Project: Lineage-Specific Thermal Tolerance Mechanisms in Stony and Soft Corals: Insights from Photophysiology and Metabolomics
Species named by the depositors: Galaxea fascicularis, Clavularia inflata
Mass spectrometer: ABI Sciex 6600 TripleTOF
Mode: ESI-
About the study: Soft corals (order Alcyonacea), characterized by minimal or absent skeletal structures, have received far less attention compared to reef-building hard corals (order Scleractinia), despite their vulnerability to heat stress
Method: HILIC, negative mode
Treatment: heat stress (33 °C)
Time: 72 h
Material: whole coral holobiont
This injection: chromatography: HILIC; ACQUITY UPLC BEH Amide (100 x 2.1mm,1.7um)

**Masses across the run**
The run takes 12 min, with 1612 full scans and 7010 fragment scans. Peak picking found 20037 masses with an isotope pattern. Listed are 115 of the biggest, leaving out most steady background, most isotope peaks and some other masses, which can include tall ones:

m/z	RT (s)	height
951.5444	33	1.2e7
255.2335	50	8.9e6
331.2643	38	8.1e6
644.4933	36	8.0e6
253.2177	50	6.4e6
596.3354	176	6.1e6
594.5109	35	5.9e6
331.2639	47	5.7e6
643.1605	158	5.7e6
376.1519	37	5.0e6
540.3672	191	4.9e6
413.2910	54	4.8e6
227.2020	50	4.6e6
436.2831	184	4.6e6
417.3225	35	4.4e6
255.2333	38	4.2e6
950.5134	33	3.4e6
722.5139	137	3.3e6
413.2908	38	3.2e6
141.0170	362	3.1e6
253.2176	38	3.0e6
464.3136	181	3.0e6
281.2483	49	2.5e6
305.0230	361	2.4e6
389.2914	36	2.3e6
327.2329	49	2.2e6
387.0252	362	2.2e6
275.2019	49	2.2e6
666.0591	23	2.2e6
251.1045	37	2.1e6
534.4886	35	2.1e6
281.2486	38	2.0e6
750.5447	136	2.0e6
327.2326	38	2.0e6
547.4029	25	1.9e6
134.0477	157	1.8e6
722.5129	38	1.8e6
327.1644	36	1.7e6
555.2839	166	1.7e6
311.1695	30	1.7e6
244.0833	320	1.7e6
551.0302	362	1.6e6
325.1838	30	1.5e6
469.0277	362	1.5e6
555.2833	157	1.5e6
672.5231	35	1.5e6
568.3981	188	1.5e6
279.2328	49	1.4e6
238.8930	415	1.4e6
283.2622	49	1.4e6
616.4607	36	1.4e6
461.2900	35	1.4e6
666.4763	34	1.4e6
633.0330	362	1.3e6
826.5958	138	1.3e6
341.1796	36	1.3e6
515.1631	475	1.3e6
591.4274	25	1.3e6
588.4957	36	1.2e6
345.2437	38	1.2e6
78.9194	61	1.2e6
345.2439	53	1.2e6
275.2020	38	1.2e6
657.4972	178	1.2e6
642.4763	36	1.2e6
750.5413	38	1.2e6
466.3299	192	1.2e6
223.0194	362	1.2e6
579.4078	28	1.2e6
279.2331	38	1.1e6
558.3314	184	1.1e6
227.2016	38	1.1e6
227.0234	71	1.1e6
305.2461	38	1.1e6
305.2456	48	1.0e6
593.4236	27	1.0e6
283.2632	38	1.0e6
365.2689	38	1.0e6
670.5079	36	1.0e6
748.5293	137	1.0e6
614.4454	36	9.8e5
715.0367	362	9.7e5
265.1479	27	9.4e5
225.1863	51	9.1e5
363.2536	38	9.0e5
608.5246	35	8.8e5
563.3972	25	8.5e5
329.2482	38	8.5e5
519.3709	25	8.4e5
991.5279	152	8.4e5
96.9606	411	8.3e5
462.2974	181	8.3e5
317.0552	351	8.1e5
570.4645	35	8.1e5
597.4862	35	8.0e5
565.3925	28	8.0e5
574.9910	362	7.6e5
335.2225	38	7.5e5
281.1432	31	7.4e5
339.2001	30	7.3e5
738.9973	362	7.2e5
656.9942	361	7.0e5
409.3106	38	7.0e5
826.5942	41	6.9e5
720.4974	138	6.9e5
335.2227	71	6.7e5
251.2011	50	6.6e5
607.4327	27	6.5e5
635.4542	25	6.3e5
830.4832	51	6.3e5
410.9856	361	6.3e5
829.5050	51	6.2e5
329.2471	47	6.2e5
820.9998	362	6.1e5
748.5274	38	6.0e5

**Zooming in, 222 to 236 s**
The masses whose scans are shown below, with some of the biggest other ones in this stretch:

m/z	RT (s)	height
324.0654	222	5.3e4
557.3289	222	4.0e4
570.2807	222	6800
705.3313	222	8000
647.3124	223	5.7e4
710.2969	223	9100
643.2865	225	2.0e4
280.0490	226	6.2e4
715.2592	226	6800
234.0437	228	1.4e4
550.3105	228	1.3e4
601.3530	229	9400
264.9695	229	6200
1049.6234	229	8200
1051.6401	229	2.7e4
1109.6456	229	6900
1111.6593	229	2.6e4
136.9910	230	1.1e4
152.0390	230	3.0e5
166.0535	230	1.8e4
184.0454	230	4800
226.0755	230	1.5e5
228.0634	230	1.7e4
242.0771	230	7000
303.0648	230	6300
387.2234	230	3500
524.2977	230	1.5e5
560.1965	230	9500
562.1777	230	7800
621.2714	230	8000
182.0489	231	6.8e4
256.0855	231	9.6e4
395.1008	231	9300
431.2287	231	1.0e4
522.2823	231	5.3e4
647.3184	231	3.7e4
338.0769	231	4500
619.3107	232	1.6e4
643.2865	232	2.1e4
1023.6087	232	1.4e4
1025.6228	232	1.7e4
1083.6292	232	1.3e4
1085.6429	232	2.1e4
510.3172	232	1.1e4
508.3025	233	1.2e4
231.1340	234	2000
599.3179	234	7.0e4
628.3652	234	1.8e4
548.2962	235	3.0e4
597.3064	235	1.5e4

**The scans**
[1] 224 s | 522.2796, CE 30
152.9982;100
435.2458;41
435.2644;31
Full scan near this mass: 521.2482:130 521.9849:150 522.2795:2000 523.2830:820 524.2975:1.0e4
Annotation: A weak lead: LPS 18:1, C24H46NO9P, [M-H]-. Estimated probability 0.52.
Fragment ions: 435.2644: C24H37NO6-•

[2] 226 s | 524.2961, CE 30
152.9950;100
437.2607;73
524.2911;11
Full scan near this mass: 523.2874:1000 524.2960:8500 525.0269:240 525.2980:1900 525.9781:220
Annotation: A weak lead: LPS 18:0, C24H48NO9P, [M-H]-. Estimated probability 0.55.
Fragment ions: 152.9950: C3H6O5P-

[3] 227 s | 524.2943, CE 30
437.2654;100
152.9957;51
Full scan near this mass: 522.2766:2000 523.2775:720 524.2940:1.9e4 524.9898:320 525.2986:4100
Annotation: A weak lead: LPS 18:0, C24H48NO9P, [M-H]-. Estimated probability 0.55.
Fragment ions: 437.2654: C21H42O7P-; 152.9957: C3H6O5P-

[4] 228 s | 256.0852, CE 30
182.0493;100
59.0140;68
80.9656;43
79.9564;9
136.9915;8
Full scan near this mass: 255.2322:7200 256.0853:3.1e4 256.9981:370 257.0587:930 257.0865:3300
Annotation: Tentative formulas, best first: C8H18NO6S-, score 0.84. If right, neutral C8H19NO6S, [M-H]-. Under C8H18NO6S-: assigned ions: 182.0493 C5H12NO4S-, 136.9915 C3H5O4S-, 80.9656 HO3S-, 59.0140 C2H3O2-.

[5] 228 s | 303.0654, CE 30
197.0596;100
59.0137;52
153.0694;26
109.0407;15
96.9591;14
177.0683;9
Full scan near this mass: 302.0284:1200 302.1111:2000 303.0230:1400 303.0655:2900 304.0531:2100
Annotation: Tentative formulas, best first: C11H15N2O6S-, score 0.64. Under C11H15N2O6S-: fragment formulas: 109.0407 C5H5N2O-, 96.9591 HO4S-, 59.0137 C2H3O2-.

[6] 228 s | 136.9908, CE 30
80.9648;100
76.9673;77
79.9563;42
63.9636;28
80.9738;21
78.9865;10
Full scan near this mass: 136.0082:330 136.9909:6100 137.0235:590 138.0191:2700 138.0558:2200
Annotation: The ion is C3H5O4S-. Estimated probability 0.99.
Fragment ions: 80.9648: HO3S-; 78.9865: CH3O2S-

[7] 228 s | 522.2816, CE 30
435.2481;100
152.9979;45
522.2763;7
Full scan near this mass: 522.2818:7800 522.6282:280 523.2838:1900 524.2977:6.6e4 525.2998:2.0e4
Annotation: The ion is C24H45NO9P-.

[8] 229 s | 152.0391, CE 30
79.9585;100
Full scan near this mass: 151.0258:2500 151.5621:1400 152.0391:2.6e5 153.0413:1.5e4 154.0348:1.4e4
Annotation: Ion formula probably C5H4N5O-. What was isolated is the M+2 isotope of that ion.

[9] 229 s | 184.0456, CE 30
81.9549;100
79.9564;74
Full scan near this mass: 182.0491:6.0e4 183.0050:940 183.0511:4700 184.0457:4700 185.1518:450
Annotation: Ion formula probably C5H12NO4S-. What was isolated is the M+2 isotope of that ion.

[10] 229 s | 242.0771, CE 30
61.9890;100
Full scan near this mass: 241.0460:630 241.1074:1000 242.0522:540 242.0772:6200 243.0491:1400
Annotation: Ion formula probably C9H12N3O5-. A better scan would help confirm this. Estimated probability 0.70.

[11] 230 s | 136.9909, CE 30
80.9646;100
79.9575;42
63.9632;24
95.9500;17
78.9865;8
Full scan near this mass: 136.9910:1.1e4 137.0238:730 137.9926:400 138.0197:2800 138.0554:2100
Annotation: The ion is C3H5O4S-. Estimated probability 0.99.
Fragment ions: 80.9646: HO3S-; 78.9865: CH3O2S-

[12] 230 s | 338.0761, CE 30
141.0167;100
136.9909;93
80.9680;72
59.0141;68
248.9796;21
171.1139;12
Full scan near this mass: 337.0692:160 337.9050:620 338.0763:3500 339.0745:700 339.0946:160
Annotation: C15H14F2N3O2S- fits the precursor's mass; [M-H]- of C15H15F2N3O2S. Structure not assigned.
Fragment ions: 141.0167: C7H3F2O-; 59.0141: C2H3O2-

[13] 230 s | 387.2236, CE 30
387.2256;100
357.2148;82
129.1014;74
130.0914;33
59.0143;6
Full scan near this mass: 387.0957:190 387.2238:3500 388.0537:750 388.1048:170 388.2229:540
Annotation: Ion formula probably C17H31N4O6-.

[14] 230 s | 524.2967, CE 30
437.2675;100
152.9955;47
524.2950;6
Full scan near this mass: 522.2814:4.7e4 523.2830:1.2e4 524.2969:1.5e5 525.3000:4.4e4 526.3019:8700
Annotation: Likely the lipid LPS 18:0 (C24H48NO9P, [M-H]-). Estimated probability 0.83.
Fragment ions: 524.2950: precursor; 437.2675: C21H42O7P-; 152.9955: C3H6O5P-

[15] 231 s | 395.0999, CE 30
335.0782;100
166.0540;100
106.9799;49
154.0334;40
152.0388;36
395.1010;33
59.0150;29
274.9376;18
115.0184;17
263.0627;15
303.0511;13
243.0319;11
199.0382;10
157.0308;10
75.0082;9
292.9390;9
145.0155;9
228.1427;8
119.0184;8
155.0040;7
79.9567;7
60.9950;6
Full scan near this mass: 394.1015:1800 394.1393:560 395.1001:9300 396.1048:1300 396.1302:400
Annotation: Precursor loses C2H4O2 to 335.0782. Small ions: 75.0082 C2H3O3-.

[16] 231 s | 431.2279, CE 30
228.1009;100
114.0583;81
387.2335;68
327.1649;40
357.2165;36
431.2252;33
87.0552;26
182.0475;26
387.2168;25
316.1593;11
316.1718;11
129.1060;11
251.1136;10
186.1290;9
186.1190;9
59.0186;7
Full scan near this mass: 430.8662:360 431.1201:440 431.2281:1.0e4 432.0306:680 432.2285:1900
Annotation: Likely formula C22H32N4O5 ([M-H]-, ion C22H31N4O5-). Estimated probability 0.93.
Fragment ions: 431.2252: precursor; 387.2168: C21H29N3O4-•; 316.1593: C21H20N2O-•; 251.1136: C11H15N4O3-; 186.1290: C13H16N-; 182.0475: C11H6N2O-•; 87.0552: C3H7N2O-
Candidates for C22H32N4O5 [M-H]-, with the chance of each: CC(N)C(=O)NC(C(=O)NC(Cc1ccccc1)C(=O)N1CCCC1C(=O)O)C(C)C (in silico) (0.08); CC(N)C(=O)NC(Cc1ccccc1)C(=O)NC(C(=O)N1CCCC1C(=O)O)C(C)C (in silico) (0.08); something else (0.84)

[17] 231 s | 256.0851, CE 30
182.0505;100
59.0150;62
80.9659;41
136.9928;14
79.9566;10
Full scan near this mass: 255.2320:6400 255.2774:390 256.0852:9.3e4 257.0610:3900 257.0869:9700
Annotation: Tentative formulas, best first: C8H18NO6S-, score 0.41.

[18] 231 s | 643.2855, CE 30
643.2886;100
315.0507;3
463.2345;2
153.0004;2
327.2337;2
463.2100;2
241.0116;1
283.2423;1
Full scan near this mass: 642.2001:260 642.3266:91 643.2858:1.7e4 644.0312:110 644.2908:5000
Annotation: Lipid: LPI 22:6 (C31H49O12P, [M-H]-). The chain is known only by its carbons and double bonds.
Fragment ions: 643.2886: precursor; 327.2337: C22H31O2-; 283.2423: C21H31-; 241.0116: C6H10O8P-

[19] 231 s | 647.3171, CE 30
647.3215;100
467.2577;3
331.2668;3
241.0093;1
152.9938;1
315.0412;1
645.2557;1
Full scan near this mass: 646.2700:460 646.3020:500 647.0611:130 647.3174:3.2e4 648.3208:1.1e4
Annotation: Level 3: LPI 22:4 | C31H53O12P | [M-H]-.
Fragment ions: 647.3215: precursor; 467.2577: C25H40O6P-; 315.0412: C16H12O5P-

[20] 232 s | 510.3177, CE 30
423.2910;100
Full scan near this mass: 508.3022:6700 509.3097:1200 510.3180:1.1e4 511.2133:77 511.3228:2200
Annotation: The ion is C24H49NO8P-.

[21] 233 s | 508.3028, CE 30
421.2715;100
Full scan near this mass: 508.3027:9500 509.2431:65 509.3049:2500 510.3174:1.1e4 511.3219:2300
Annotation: Likely the lipid LPS O-18:1 (C24H48NO8P, [M-H]-). Estimated probability 0.77.
Fragment ions: 421.2715: C21H42O6P-

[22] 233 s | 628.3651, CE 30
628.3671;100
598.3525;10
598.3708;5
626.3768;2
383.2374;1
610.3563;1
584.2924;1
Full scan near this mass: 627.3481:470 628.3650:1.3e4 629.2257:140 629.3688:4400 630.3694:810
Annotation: Unassigned.

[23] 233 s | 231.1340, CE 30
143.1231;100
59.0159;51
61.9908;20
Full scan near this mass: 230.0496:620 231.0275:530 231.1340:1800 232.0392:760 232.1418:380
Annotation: Ion formula probably C10H19N2O4-. Much of the strong signal is not assigned to this ion.

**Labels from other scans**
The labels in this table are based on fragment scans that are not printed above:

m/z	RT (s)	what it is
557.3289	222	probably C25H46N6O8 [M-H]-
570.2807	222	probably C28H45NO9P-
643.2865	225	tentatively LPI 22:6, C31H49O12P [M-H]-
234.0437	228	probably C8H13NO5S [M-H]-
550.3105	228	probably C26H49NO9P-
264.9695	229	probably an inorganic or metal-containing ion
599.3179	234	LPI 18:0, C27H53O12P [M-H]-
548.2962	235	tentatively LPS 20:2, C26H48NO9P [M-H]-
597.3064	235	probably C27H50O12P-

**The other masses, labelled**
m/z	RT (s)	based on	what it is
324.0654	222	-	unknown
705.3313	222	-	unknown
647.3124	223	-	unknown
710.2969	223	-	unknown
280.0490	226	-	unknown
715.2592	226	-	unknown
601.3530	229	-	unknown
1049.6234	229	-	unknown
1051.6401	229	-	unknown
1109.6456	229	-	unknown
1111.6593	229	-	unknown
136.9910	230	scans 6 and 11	C3H5O4S-
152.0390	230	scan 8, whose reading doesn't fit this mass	unknown
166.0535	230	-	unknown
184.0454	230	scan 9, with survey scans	probably an isotope peak of 182.0489
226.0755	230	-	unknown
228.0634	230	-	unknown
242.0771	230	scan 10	tentatively C9H12N3O5-
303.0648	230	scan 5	unknown
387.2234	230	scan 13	tentatively C17H31N4O6-
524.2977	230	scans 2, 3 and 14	likely LPS 18:0, C24H48NO9P [M-H]-
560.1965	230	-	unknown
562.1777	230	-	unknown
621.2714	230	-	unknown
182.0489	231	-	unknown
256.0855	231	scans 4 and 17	unknown
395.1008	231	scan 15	unknown
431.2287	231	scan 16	probably C22H32N4O5 [M-H]-
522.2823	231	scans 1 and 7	tentatively LPS 18:1, C24H46NO9P [M-H]-
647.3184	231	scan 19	LPI 22:4, C31H53O12P [M-H]-
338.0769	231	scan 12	probably C15H15F2N3O2S [M-H]-
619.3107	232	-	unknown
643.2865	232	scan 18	LPI 22:6, C31H49O12P [M-H]-
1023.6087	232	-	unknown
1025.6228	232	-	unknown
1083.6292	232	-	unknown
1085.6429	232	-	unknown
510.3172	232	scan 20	probably C24H49NO8P-
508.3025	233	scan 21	likely LPS O-18:1, C24H48NO8P [M-H]-
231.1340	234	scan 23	tentatively C10H19N2O4- (the spectrum may be mixed)
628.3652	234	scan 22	unknown